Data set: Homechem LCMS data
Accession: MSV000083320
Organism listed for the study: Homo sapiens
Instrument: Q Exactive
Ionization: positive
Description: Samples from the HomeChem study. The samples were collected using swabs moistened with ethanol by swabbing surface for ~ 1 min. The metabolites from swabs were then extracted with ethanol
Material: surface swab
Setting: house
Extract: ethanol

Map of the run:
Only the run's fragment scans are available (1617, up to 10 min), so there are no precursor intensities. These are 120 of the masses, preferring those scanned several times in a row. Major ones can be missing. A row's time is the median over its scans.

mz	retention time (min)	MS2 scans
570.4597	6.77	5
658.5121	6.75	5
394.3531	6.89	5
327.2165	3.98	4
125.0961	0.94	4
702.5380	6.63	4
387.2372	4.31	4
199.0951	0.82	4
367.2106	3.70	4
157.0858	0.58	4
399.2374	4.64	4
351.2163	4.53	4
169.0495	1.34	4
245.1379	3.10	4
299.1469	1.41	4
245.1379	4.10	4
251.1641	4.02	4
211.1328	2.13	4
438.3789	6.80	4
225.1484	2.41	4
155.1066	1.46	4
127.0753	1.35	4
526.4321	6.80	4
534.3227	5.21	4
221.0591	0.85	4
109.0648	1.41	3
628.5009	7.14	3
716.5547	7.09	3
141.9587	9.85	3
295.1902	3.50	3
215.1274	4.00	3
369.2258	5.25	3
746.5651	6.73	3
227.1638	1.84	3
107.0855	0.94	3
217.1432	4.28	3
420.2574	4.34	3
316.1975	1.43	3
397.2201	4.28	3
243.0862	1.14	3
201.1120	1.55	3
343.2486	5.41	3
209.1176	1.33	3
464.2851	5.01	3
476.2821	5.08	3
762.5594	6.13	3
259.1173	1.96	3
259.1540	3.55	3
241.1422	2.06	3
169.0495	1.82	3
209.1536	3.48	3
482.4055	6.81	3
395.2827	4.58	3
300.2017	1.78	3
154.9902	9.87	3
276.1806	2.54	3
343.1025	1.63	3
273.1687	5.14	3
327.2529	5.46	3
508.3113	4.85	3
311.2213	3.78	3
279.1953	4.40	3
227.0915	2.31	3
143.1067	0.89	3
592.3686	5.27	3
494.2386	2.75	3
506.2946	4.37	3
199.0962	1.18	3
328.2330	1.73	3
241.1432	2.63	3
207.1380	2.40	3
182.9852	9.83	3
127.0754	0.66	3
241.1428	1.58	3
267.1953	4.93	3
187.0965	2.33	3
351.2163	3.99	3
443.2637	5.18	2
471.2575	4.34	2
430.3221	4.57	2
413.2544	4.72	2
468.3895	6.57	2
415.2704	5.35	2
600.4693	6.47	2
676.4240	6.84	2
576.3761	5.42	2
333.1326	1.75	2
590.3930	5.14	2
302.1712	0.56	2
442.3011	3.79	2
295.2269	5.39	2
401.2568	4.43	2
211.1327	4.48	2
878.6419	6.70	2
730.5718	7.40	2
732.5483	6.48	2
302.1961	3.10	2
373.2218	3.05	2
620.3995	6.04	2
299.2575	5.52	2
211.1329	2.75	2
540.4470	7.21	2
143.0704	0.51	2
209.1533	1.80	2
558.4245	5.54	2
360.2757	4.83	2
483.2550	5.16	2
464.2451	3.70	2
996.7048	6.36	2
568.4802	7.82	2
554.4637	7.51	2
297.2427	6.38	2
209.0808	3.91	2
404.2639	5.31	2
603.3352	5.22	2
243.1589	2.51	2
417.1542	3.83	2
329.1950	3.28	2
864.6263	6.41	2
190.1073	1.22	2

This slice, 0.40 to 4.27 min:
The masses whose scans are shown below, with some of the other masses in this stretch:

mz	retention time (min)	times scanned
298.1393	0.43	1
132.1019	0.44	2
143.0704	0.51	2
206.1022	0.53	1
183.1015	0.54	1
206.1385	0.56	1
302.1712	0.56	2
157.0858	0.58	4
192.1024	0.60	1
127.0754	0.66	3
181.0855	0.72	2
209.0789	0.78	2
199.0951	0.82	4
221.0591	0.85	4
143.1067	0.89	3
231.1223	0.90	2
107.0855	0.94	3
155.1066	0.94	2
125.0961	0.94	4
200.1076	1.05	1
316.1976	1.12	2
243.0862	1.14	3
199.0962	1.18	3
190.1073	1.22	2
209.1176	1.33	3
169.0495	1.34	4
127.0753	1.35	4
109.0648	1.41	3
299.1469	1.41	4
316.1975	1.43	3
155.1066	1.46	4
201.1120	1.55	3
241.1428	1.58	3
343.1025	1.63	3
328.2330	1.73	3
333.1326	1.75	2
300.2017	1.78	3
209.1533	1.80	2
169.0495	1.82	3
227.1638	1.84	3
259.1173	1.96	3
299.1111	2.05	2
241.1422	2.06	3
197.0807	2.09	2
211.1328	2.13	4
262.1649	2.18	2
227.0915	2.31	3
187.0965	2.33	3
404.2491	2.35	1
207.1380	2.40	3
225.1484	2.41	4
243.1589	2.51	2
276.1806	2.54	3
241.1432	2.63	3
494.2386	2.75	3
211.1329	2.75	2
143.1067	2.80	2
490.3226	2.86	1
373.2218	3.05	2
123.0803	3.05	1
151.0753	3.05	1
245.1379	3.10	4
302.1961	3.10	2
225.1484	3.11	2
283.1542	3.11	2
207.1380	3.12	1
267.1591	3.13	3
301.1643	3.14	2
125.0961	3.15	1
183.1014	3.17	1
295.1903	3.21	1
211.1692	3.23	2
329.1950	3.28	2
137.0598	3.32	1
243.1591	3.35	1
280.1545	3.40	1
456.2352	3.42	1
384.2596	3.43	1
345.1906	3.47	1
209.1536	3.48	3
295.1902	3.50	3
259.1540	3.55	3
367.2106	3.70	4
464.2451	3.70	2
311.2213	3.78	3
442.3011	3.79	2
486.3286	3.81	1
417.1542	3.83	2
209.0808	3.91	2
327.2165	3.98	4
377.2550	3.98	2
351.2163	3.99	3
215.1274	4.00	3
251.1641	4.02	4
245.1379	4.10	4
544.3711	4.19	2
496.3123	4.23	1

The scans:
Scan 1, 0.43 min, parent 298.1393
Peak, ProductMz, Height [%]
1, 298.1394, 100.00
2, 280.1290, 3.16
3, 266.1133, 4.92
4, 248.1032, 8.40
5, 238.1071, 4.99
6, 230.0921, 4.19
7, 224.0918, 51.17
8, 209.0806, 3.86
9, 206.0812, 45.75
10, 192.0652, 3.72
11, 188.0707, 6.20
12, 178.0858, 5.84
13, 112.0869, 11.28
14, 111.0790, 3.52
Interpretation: Tentative composition C13H20N3O5+. Confidence 0.53.
Peak formulas, by exact mass:
112.0869 C5H10N3+
178.0858 C10H12NO2+
188.0707 C11H10NO2+
192.0652 C10H10NO3+
206.0812 C11H12NO3+
209.0806 C11H13O4+
224.0918 C11H14NO4+
230.0921 C12H12N3O2+
238.1071 C12H16NO4+
248.1032 C12H14N3O3+
266.1133 C12H16N3O4+
280.1290 C13H18N3O4+
298.1394 precursor

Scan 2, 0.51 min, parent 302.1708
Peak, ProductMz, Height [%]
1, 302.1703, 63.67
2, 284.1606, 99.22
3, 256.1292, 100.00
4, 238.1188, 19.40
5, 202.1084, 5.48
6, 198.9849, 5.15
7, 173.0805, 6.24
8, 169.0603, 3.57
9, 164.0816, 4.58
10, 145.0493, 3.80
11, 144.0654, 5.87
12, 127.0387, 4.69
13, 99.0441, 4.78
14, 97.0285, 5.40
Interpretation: Ion C13H24N3O5+; neutral C13H23N3O5, RDBE 4; structure open.
Peak formulas, by exact mass:
97.0285 C5H5O2+
99.0441 C5H7O2+
127.0387 C6H7O3+
144.0654 C6H10NO3+
164.0816 C8H10N3O+
173.0805 C8H13O4+
238.1188 C11H16N3O3+
256.1292 C11H18N3O4+
284.1606 C13H22N3O4+
302.1703 precursor

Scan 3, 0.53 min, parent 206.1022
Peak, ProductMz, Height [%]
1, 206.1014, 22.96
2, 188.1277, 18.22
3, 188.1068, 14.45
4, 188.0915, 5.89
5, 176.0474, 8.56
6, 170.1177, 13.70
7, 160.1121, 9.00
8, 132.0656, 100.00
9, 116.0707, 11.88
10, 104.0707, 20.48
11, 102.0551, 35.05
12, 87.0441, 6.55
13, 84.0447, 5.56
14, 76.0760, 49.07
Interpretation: C8H16NO5+; most likely C8H15NO5 as [M+H]+. No structure assigned. Confidence 0.96.
Peak formulas, by exact mass:
76.0760 C3H10NO+
84.0447 C4H6NO+
87.0441 C4H7O2+
102.0551 C4H8NO2+
104.0707 C4H10NO2+
116.0707 C5H10NO2+
132.0656 C5H10NO3+
188.0915 C8H14NO4+
206.1014 precursor

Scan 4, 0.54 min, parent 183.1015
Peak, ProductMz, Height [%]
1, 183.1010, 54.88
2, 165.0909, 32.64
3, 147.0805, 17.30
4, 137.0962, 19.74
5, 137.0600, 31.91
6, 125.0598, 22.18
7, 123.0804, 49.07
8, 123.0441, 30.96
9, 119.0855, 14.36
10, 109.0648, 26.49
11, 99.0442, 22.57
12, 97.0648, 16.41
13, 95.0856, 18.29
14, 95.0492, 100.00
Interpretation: C10H15O3+; most likely C10H14O3 as [M+H]+. No structure assigned. Confidence 0.84.
Peak formulas, by exact mass:
95.0492 C6H7O+
95.0856 C7H11+
97.0648 C6H9O+
99.0442 C5H7O2+
109.0648 C7H9O+
119.0855 C9H11+
123.0441 C7H7O2+
123.0804 C8H11O+
125.0598 C7H9O2+
137.0600 C8H9O2+
137.0962 C9H13O+
147.0805 C10H11O+
165.0909 C10H13O2+
183.1010 precursor

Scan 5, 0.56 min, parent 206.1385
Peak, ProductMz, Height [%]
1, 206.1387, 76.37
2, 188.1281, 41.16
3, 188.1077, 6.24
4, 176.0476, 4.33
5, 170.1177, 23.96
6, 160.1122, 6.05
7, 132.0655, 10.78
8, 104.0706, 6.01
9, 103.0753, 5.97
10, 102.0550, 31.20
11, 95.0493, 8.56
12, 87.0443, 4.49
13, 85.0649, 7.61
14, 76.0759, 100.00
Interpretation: Level 3: C9H19NO4 | [M+H]+ | Dexpanthenol or isomer | C(CCO)NC(=O)C(O)C(C)(C)CO.
Peak formulas, by exact mass:
76.0759 C3H10NO+
85.0649 C5H9O+
95.0493 C6H7O+
102.0550 C4H8NO2+
103.0753 C5H11O2+
170.1177 C9H16NO2+
188.1281 C9H18NO3+
206.1387 precursor

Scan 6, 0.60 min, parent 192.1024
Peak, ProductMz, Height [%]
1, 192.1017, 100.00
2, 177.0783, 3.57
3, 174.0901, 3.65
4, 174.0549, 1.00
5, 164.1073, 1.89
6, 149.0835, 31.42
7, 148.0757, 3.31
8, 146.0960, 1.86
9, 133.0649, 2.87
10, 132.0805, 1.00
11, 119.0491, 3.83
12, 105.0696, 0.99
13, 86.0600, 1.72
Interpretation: The ion is C11H14NO2+. Confidence 0.99.
Peak formulas, by exact mass:
86.0600 C4H8NO+
119.0491 C8H7O+
133.0649 C9H9O+
146.0960 C10H12N+
148.0757 C9H10NO+
149.0835 C9H11NO+•
164.1073 C10H14NO+
177.0783 C10H11NO2+•
192.1017 precursor

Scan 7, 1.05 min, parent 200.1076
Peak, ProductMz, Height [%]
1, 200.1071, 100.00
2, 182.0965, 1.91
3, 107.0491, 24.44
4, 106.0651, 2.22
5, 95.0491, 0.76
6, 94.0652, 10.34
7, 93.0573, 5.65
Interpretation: C13H14NO+; most likely C13H13NO as [M+H]+. No structure assigned. Confidence 0.99.
Peak formulas, by exact mass:
93.0573 C6H7N+•
94.0652 C6H8N+
106.0651 C7H8N+
107.0491 C7H7O+
182.0965 C13H12N+
200.1071 precursor

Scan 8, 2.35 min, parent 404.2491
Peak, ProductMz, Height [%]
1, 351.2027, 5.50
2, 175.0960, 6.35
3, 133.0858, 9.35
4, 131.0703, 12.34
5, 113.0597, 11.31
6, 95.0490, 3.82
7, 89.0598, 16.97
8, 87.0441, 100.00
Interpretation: The ion is C16H38NO10+. This ion alone may not settle the call. Confidence 0.95.
Peak formulas, by exact mass:
87.0441 C4H7O2+
89.0598 C4H9O2+
113.0597 C6H9O2+
131.0703 C6H11O3+
133.0858 C6H13O3+
175.0960 C8H15O4+

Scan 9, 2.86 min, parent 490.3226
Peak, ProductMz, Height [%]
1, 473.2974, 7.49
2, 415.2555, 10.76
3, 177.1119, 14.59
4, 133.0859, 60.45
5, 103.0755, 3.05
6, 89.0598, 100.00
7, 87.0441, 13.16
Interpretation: C21H48NO11+; most likely C21H44O11 as [M+NH4]+. No structure assigned. Confidence 0.98. Class: Organooxygen compounds.
Peak formulas, by exact mass:
87.0441 C4H7O2+
89.0598 C4H9O2+
133.0859 C6H13O3+
177.1119 C8H17O4+

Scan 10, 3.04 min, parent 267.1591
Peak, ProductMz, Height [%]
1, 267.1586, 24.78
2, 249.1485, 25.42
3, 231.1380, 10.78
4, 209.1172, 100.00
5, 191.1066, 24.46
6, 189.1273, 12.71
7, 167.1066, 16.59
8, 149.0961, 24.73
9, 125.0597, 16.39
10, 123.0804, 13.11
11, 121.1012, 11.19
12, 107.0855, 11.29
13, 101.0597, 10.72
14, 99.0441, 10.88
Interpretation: The ion is C15H23O4+. Confidence 1.00.
Peak formulas, by exact mass:
99.0441 C5H7O2+
101.0597 C5H9O2+
107.0855 C8H11+
121.1012 C9H13+
123.0804 C8H11O+
125.0597 C7H9O2+
149.0961 C10H13O+
167.1066 C10H15O2+
189.1273 C13H17O+
191.1066 C12H15O2+
209.1172 C12H17O3+
231.1380 C15H19O2+
249.1485 C15H21O3+
267.1586 precursor

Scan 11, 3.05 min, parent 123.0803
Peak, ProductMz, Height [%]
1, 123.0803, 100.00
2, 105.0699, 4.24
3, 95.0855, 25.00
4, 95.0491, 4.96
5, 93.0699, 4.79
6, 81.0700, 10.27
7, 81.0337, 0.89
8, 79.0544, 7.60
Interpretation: The ion is C8H11O+. Confidence 1.00.
Peak formulas, by exact mass:
79.0544 C6H7+
81.0700 C6H9+
93.0699 C7H9+
95.0491 C6H7O+
95.0855 C7H11+
105.0699 C8H9+
123.0803 precursor

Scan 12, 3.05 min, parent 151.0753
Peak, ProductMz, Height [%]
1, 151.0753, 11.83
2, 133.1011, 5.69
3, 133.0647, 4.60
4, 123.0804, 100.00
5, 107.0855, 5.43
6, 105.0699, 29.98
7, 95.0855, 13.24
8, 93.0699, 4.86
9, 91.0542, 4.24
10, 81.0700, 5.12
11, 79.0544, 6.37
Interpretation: The ion is C9H11O2+. Confidence 1.00.
Peak formulas, by exact mass:
79.0544 C6H7+
81.0700 C6H9+
91.0542 C7H7+
93.0699 C7H9+
95.0855 C7H11+
105.0699 C8H9+
107.0855 C8H11+
123.0804 C8H11O+
133.0647 C9H9O+
151.0753 precursor

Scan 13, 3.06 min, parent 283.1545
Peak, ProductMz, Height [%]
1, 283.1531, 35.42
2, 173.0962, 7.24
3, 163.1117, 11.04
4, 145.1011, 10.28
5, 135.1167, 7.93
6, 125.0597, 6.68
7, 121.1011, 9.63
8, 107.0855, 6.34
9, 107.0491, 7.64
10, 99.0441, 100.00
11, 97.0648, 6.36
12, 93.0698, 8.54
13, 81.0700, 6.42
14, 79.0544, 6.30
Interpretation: The ion is C15H23O5+. Confidence 0.99.
Peak formulas, by exact mass:
79.0544 C6H7+
81.0700 C6H9+
93.0698 C7H9+
97.0648 C6H9O+
99.0441 C5H7O2+
107.0491 C7H7O+
107.0855 C8H11+
121.1011 C9H13+
125.0597 C7H9O2+
135.1167 C10H15+
145.1011 C11H13+
163.1117 C11H15O+
173.0962 C12H13O+
283.1531 precursor

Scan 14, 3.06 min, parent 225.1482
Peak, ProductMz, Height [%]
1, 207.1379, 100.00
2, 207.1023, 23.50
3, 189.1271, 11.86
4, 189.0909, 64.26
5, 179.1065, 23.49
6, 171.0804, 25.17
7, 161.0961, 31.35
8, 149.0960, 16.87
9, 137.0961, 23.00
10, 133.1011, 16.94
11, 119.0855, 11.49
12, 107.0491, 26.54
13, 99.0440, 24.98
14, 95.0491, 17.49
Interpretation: C13H21O3+; most likely C13H20O3 as [M+H]+. No structure assigned. Confidence 0.92.
Peak formulas, by exact mass:
95.0491 C6H7O+
99.0440 C5H7O2+
107.0491 C7H7O+
119.0855 C9H11+
133.1011 C10H13+
137.0961 C9H13O+
149.0960 C10H13O+
161.0961 C11H13O+
179.1065 C11H15O2+
189.1271 C13H17O+
207.1379 C13H19O2+

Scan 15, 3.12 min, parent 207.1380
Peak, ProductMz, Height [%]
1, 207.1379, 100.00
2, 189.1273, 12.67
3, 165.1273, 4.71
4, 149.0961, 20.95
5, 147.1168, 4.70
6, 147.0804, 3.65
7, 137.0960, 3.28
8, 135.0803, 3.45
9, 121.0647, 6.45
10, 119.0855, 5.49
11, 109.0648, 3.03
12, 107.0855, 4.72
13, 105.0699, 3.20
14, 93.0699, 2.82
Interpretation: Appears at about the same time as scan 14, and the two masses fit one molecule, C13H20O3, as [M+H]+ there and [M+H-H2O]+ here. That would make the ion C13H19O2+.
Peak formulas, by exact mass:
93.0699 C7H9+
105.0699 C8H9+
107.0855 C8H11+
109.0648 C7H9O+
119.0855 C9H11+
121.0647 C8H9O+
137.0960 C9H13O+
147.0804 C10H11O+
147.1168 C11H15+
149.0961 C10H13O+
165.1273 C11H17O+
189.1273 C13H17O+
207.1379 precursor

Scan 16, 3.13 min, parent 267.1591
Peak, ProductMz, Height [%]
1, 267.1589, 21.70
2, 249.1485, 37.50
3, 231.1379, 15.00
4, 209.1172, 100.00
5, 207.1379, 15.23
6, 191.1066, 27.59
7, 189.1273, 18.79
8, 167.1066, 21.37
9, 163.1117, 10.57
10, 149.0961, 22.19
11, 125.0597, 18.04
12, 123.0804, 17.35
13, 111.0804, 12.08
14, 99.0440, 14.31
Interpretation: The ion is C15H23O4+. Confidence 1.00.
Peak formulas, by exact mass:
99.0440 C5H7O2+
111.0804 C7H11O+
123.0804 C8H11O+
125.0597 C7H9O2+
149.0961 C10H13O+
163.1117 C11H15O+
167.1066 C10H15O2+
189.1273 C13H17O+
191.1066 C12H15O2+
207.1379 C13H19O2+
209.1172 C12H17O3+
231.1379 C15H19O2+
249.1485 C15H21O3+
267.1589 precursor

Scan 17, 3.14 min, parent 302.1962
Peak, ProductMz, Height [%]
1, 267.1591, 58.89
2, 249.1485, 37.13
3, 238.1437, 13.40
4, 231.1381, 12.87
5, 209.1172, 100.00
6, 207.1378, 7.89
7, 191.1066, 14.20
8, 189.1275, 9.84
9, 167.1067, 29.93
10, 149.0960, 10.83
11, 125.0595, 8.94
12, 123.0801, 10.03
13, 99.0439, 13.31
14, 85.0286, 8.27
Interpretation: The ion is C15H28NO5+. Confidence 1.00.
Peak formulas, by exact mass:
85.0286 C4H5O2+
99.0439 C5H7O2+
123.0801 C8H11O+
125.0595 C7H9O2+
149.0960 C10H13O+
167.1067 C10H15O2+
189.1275 C13H17O+
191.1066 C12H15O2+
207.1378 C13H19O2+
209.1172 C12H17O3+
231.1381 C15H19O2+
238.1437 C13H20NO3+
249.1485 C15H21O3+
267.1591 C15H23O4+

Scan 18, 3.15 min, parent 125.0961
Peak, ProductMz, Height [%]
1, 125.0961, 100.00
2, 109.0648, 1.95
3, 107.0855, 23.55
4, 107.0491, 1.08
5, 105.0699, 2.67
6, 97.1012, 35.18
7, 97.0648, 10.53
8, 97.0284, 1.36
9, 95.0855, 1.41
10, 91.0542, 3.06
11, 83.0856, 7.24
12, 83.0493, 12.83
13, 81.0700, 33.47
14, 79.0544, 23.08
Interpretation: The ion is C8H13O+. Confidence 1.00.
Peak formulas, by exact mass:
79.0544 C6H7+
81.0700 C6H9+
83.0493 C5H7O+
83.0856 C6H11+
91.0542 C7H7+
95.0855 C7H11+
97.0648 C6H9O+
97.1012 C7H13+
107.0855 C8H11+
109.0648 C7H9O+

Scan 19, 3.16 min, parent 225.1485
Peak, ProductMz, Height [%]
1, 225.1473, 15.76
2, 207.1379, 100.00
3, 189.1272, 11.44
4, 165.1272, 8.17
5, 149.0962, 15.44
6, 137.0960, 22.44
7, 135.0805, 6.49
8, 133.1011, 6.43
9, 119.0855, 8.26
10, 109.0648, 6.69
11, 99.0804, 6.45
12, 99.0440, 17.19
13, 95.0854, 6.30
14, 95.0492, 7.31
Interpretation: C13H21O3+; most likely C13H20O3 as [M+H]+. No structure assigned. Confidence 0.92.
Peak formulas, by exact mass:
95.0492 C6H7O+
95.0854 C7H11+
99.0440 C5H7O2+
99.0804 C6H11O+
109.0648 C7H9O+
119.0855 C9H11+
133.1011 C10H13+
137.0960 C9H13O+
149.0962 C10H13O+
165.1272 C11H17O+
189.1272 C13H17O+
207.1379 C13H19O2+
225.1473 precursor

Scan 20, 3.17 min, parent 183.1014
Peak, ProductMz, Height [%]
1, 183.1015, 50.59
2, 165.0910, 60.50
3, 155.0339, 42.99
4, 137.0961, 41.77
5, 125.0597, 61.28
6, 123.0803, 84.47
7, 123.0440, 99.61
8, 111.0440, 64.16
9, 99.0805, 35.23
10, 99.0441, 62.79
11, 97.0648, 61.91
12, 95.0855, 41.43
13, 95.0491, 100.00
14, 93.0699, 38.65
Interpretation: The ion is C10H15O3+. Confidence 1.00.
Peak formulas, by exact mass:
93.0699 C7H9+
95.0491 C6H7O+
95.0855 C7H11+
97.0648 C6H9O+
99.0441 C5H7O2+
99.0805 C6H11O+
111.0440 C6H7O2+
123.0440 C7H7O2+
123.0803 C8H11O+
125.0597 C7H9O2+
137.0961 C9H13O+
165.0910 C10H13O2+
183.1015 precursor

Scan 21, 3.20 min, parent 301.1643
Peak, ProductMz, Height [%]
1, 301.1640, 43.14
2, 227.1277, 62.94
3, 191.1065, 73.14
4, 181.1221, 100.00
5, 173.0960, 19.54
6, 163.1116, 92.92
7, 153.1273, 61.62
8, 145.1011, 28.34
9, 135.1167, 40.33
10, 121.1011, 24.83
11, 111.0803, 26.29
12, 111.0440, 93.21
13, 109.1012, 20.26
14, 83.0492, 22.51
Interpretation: Tentative composition C15H25O6+. Confidence 0.88.
Peak formulas, by exact mass:
83.0492 C5H7O+
109.1012 C8H13+
111.0440 C6H7O2+
111.0803 C7H11O+
121.1011 C9H13+
135.1167 C10H15+
145.1011 C11H13+
153.1273 C10H17O+
163.1116 C11H15O+
173.0960 C12H13O+
181.1221 C11H17O2+
191.1065 C12H15O2+
227.1277 C12H19O4+
301.1640 precursor

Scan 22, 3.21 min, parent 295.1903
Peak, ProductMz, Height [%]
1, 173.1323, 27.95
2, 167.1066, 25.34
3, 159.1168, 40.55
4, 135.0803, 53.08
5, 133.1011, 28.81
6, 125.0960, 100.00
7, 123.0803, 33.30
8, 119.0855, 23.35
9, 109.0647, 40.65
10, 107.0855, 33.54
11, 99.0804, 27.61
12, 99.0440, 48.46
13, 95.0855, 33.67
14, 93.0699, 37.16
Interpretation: C17H27O4+; most likely C17H26O4 as [M+H]+. No structure assigned. Confidence 0.81.
Peak formulas, by exact mass:
93.0699 C7H9+
95.0855 C7H11+
99.0440 C5H7O2+
99.0804 C6H11O+
107.0855 C8H11+
109.0647 C7H9O+
119.0855 C9H11+
123.0803 C8H11O+
133.1011 C10H13+
159.1168 C12H15+
167.1066 C10H15O2+
173.1323 C13H17+

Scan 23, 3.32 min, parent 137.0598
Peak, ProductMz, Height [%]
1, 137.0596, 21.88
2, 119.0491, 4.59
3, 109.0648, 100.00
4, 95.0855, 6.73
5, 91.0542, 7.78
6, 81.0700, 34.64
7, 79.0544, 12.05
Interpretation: The ion is C8H9O2+. Confidence 1.00.
Peak formulas, by exact mass:
79.0544 C6H7+
81.0700 C6H9+
91.0542 C7H7+
109.0648 C7H9O+
119.0491 C8H7O+
137.0596 precursor

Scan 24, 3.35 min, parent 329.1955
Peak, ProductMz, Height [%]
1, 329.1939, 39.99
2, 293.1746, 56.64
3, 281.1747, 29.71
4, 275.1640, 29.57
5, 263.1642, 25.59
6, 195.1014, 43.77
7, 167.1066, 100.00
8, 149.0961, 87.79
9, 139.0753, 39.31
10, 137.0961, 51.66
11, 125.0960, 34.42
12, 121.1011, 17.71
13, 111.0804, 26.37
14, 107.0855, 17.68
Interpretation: The ion is C17H29O6+. Confidence 0.95.
Peak formulas, by exact mass:
107.0855 C8H11+
111.0804 C7H11O+
121.1011 C9H13+
137.0961 C9H13O+
139.0753 C8H11O2+
149.0961 C10H13O+
167.1066 C10H15O2+
195.1014 C11H15O3+
263.1642 C16H23O3+
275.1640 C17H23O3+
281.1747 C16H25O4+
293.1746 C17H25O4+
329.1939 precursor

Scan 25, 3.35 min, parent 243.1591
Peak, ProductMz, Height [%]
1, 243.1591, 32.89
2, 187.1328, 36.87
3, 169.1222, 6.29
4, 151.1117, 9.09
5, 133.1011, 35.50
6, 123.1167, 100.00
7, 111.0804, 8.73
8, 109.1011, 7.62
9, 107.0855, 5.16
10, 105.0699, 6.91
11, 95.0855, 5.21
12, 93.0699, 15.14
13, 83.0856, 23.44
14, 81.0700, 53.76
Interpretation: C13H23O4+; most likely C13H22O4 as [M+H]+. No structure assigned. Confidence 0.96.
Peak formulas, by exact mass:
81.0700 C6H9+
83.0856 C6H11+
93.0699 C7H9+
95.0855 C7H11+
105.0699 C8H9+
107.0855 C8H11+
109.1011 C8H13+
111.0804 C7H11O+
123.1167 C9H15+
133.1011 C10H13+
151.1117 C10H15O+
169.1222 C10H17O2+
187.1328 C10H19O3+
243.1591 precursor

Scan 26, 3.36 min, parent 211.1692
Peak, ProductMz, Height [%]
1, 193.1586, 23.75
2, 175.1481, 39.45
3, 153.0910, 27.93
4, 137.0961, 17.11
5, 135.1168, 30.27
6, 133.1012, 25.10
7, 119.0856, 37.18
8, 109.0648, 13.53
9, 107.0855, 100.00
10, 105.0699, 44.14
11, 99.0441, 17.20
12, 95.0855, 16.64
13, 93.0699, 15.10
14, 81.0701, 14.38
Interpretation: C13H23O2+; most likely C13H22O2 as [M+H]+. No structure assigned. Confidence 0.90.
Peak formulas, by exact mass:
81.0701 C6H9+
93.0699 C7H9+
95.0855 C7H11+
99.0441 C5H7O2+
105.0699 C8H9+
107.0855 C8H11+
109.0648 C7H9O+
133.1012 C10H13+
135.1168 C10H15+
137.0961 C9H13O+
153.0910 C9H13O2+
175.1481 C13H19+
193.1586 C13H21O+
Chance of each structure for C13H22O2 [M+H]+:
CC(=O)CCC=C(C)CCC(=O)C(C)C (in silico) 0.09
C=C1CCC(O)C(C)(C)C1CCC(C)=O 0.07
4-(4-hydroxy-2,6,6-trimethylcyclohexen-1-yl)butan-2-one, CC(=O)CCC1=C(C)CC(O)CC1(C)C 0.04
none of these 0.80

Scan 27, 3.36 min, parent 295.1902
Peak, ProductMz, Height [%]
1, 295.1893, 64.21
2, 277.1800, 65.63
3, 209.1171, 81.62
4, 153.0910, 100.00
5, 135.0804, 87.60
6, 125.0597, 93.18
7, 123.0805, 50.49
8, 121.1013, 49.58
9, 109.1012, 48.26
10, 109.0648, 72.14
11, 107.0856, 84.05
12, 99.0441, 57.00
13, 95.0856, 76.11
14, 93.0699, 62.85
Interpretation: Tentative composition C17H27O4+. Confidence 0.81.
Peak formulas, by exact mass:
93.0699 C7H9+
95.0856 C7H11+
99.0441 C5H7O2+
107.0856 C8H11+
109.0648 C7H9O+
109.1012 C8H13+
121.1013 C9H13+
123.0805 C8H11O+
125.0597 C7H9O2+
153.0910 C9H13O2+
209.1171 C12H17O3+
277.1800 C17H25O3+
295.1893 precursor

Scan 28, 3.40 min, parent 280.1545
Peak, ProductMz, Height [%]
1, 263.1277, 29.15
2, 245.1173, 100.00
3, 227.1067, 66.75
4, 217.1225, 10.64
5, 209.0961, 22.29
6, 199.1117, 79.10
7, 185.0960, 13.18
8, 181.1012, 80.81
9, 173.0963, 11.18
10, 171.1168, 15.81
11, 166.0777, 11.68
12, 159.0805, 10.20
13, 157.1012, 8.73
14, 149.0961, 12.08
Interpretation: C15H22NO4+; most likely C15H18O4 as [M+NH4]+. No structure assigned. Confidence 0.99.
Peak formulas, by exact mass:
149.0961 C10H13O+
157.1012 C12H13+
159.0805 C11H11O+
166.0777 C13H10+•
171.1168 C13H15+
173.0963 C12H13O+
181.1012 C14H13+
185.0960 C13H13O+
199.1117 C14H15O+
209.0961 C15H13O+
217.1225 C14H17O2+
227.1067 C15H15O2+
245.1173 C15H17O3+
263.1277 C15H19O4+
Chance of each structure for C15H18O4 [M+NH4]+:
Helenalin, C=C1C(=O)OC2CC(C)C3C=CC(=O)C3(C)C(O)C12 0.24
Parthenin, C=C1C(=O)OC2C1CCC(C)C1(O)C=CC(=O)C21C 0.05
none of these 0.71

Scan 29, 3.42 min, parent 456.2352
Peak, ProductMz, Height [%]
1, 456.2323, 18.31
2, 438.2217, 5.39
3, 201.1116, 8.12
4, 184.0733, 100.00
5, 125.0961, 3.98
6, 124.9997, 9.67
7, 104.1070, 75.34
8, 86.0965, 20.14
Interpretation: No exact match. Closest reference: LPC 10:0 ([M+H]+ 412.2459), shifted by +43.9898 (+CO2). 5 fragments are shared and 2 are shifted. Ion C19H39NO9P+, neutral C19H38NO9P. Suggests a carboxyl group added. The scaffold is a hypothesis.
Peak formulas, by exact mass:
86.0965 C5H12N+
104.1070 C5H14NO+
124.9997 C2H6O4P+
184.0733 C5H15NO4P+
456.2323 precursor

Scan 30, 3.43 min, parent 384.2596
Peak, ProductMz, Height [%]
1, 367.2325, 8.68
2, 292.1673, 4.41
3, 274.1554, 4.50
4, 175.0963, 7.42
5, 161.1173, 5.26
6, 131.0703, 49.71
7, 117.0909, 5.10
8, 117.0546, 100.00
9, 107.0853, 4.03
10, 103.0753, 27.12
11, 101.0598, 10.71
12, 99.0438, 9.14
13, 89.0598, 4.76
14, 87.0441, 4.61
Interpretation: C17H38NO8+; most likely C17H34O8 as [M+NH4]+. No structure assigned. Confidence 0.96.
Peak formulas, by exact mass:
87.0441 C4H7O2+
89.0598 C4H9O2+
99.0438 C5H7O2+
101.0598 C5H9O2+
103.0753 C5H11O2+
107.0853 C8H11+
117.0546 C5H9O3+
117.0909 C6H13O2+
131.0703 C6H11O3+
161.1173 C8H17O3+
175.0963 C8H15O4+
367.2325 C17H35O8+

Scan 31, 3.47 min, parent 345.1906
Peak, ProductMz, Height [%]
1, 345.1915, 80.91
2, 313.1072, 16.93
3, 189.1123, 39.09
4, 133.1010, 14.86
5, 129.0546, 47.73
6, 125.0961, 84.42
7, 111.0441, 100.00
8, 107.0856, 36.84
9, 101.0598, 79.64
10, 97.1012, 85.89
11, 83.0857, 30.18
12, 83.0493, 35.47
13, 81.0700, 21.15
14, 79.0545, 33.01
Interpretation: The ion is C17H29O7+. Confidence 0.94.
Peak formulas, by exact mass:
79.0545 C6H7+
81.0700 C6H9+
83.0493 C5H7O+
83.0857 C6H11+
97.1012 C7H13+
101.0598 C5H9O2+
107.0856 C8H11+
111.0441 C6H7O2+
129.0546 C6H9O3+
133.1010 C10H13+
189.1123 C9H17O4+
345.1915 precursor

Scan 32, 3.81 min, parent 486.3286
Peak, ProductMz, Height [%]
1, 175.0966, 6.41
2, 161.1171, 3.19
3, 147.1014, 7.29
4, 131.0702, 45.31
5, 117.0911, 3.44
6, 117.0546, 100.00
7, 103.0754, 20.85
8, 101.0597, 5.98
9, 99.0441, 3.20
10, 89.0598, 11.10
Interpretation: C22H48NO10+; most likely C22H44O10 as [M+NH4]+. No structure assigned. Confidence 0.98.
Peak formulas, by exact mass:
89.0598 C4H9O2+
101.0597 C5H9O2+
103.0754 C5H11O2+
117.0546 C5H9O3+
131.0702 C6H11O3+
147.1014 C7H15O3+
175.0966 C8H15O4+
Chance of each structure for C22H44O10 [M+NH4]+:
COCCOCCOCCOCCOCCOCCOCCOCCC(=O)OC(C)(C)C 0.16
CCCCOCCOCCOCCOCCOCCOCCOCCOCCC(=O)OC 0.11
CCOC(=O)CCOCCOCCOCCOCCOCCOCCOCCOC(C)C 0.05
none of these 0.68

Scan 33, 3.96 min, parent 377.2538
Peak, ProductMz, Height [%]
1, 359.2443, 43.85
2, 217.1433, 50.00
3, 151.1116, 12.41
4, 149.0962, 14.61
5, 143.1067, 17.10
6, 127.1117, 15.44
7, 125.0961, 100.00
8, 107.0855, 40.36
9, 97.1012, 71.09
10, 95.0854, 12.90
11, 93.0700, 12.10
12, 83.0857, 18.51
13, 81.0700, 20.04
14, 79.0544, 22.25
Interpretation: C19H37O7+ fits the precursor's mass; [M+H]+ of C19H36O7. Structure not assigned.
Peak formulas, by exact mass:
79.0544 C6H7+
81.0700 C6H9+
83.0857 C6H11+
93.0700 C7H9+
95.0854 C7H11+
97.1012 C7H13+
107.0855 C8H11+
127.1117 C8H15O+
143.1067 C8H15O2+
149.0962 C10H13O+
151.1116 C10H15O+
217.1433 C11H21O4+

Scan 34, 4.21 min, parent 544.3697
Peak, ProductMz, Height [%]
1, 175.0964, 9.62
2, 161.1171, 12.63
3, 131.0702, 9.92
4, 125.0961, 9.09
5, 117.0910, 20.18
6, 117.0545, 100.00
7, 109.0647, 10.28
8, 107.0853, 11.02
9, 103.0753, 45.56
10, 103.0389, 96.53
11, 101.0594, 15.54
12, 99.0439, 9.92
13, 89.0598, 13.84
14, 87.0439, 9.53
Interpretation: C25H54NO11+; most likely C25H50O11 as [M+NH4]+. No structure assigned. Confidence 0.95.
Peak formulas, by exact mass:
87.0439 C4H7O2+
89.0598 C4H9O2+
99.0439 C5H7O2+
101.0594 C5H9O2+
103.0389 C4H7O3+
103.0753 C5H11O2+
107.0853 C8H11+
109.0647 C7H9O+
117.0545 C5H9O3+
117.0910 C6H13O2+
131.0702 C6H11O3+
161.1171 C8H17O3+
175.0964 C8H15O4+

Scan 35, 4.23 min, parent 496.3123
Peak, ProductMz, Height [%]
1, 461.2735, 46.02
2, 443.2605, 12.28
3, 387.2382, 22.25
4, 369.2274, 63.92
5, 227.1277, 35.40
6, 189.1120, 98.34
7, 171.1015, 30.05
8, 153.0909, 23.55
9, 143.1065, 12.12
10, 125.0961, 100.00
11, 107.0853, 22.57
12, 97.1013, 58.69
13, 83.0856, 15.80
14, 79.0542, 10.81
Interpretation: C23H46NO10+; most likely C23H42O10 as [M+NH4]+. No structure assigned. Confidence 0.93.
Peak formulas, by exact mass:
79.0542 C6H7+
83.0856 C6H11+
97.1013 C7H13+
107.0853 C8H11+
143.1065 C8H15O2+
153.0909 C9H13O2+
171.1015 C9H15O3+
189.1120 C9H17O4+
227.1277 C12H19O4+
369.2274 C20H33O6+
387.2382 C20H35O7+
461.2735 C23H41O9+

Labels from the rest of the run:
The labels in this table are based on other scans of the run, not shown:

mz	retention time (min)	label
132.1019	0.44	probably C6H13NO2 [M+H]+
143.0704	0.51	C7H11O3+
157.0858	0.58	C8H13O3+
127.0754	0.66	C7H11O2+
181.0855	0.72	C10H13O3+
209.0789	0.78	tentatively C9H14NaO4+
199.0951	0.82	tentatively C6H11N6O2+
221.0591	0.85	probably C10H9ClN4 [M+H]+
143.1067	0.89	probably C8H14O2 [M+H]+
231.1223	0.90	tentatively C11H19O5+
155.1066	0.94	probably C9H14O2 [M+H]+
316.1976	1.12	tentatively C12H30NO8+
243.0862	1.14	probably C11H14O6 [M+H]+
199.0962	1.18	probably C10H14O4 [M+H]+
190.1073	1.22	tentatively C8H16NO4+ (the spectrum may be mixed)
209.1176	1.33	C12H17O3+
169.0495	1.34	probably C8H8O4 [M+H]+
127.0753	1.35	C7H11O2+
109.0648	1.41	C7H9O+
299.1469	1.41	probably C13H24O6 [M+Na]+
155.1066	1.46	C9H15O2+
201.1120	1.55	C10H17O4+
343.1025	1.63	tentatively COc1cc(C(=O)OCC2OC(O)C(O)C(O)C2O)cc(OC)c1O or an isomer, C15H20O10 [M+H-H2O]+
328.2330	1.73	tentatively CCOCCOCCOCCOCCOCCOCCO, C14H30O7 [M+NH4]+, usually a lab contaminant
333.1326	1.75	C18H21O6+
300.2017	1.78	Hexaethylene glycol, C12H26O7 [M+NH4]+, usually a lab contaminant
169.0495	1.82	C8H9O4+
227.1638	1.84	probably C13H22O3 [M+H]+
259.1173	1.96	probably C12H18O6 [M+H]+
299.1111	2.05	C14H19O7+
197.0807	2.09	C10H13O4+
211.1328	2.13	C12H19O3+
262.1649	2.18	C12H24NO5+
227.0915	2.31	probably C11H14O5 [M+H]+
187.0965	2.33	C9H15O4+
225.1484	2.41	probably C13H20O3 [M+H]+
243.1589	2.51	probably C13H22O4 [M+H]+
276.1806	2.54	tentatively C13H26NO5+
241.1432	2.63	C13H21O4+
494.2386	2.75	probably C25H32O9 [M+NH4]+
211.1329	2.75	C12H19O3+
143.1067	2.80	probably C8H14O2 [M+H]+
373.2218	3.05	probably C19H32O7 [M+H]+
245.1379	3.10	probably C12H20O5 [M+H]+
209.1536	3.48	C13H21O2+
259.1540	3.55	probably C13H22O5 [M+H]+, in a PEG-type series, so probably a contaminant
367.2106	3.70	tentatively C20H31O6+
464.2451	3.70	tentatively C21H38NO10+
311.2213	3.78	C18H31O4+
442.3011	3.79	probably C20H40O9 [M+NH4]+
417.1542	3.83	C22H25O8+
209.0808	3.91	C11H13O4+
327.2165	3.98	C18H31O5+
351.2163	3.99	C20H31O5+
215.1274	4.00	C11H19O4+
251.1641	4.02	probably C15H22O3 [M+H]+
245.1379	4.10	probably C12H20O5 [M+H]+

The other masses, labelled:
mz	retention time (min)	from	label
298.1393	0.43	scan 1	tentatively C13H20N3O5+
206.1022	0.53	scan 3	probably C8H15NO5 [M+H]+
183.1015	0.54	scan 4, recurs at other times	probably C10H14O3 [M+H]+ (perhaps background, or a peak's tail)
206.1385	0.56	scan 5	tentatively Dexpanthenol or an isomer, C9H19NO4 [M+H]+
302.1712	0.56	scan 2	C13H24N3O5+
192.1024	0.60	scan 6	C11H14NO2+
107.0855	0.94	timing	probably [M+H-2H2O]+ of the molecule that gives 143.1067 (C8H14O2)
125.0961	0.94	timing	probably [M+H-H2O]+ of the molecule that gives 143.1067 (C8H14O2)
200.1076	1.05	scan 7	probably C13H13NO [M+H]+
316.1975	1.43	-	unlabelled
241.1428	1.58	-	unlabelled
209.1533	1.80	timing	probably [M+H-H2O]+ of the molecule that gives 227.1638 (C13H22O3)
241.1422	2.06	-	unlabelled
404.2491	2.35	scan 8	probably C16H38NO10+
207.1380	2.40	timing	probably [M+H-H2O]+ of the molecule that gives 225.1484 (C13H20O3)
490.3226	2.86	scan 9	probably C21H44O11 [M+NH4]+, in a PEG-type series, so probably a contaminant
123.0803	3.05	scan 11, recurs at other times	C8H11O+ (perhaps background, or a peak's tail)
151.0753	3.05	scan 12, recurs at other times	C9H11O2+ (perhaps background, or a peak's tail)
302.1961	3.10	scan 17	C15H28NO5+
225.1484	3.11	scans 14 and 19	probably C13H20O3 [M+H]+
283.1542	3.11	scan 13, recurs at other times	C15H23O5+ (perhaps background, or a peak's tail)
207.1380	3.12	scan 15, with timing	probably [M+H-H2O]+ of the molecule that gives 225.1484 (C13H20O3)
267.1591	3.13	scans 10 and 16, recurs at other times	C15H23O4+ (perhaps background, or a peak's tail)
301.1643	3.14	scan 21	tentatively C15H25O6+
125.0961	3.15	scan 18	C8H13O+
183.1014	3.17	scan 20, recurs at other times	C10H15O3+ (perhaps background, or a peak's tail)
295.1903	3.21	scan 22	probably C17H26O4 [M+H]+
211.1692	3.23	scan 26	probably C13H22O2 [M+H]+
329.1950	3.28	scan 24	C17H29O6+
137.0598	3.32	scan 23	C8H9O2+
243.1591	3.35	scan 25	probably C13H22O4 [M+H]+
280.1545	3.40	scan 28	probably C15H18O4 [M+NH4]+
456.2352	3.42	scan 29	probably C19H38NO9P [M+H]+
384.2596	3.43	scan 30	probably C17H34O8 [M+NH4]+
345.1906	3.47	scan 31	C17H29O7+
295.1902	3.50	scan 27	tentatively C17H27O4+
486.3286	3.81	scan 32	probably C22H44O10 [M+NH4]+
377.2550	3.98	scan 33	probably C19H36O7 [M+H]+
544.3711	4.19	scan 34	probably C25H50O11 [M+NH4]+
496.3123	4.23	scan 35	probably C23H42O10 [M+NH4]+

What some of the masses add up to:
- At 0.89 min, 3 masses probably come from one molecule, C8H14O2: 143.1067 [M+H]+, 125.0961 [M+H-H2O]+ and 107.0855 [M+H-2H2O]+.
- At 1.84 min, 2 masses probably come from one molecule, C13H22O3: 227.1638 [M+H]+ and 209.1533 [M+H-H2O]+.
- At 2.41 min, 2 masses probably come from one molecule, C13H20O3: 225.1484 [M+H]+ and 207.1380 [M+H-H2O]+.
- At 3.11 min, 2 masses probably come from one molecule, C13H20O3: 225.1484 [M+H]+ and 207.1380 [M+H-H2O]+.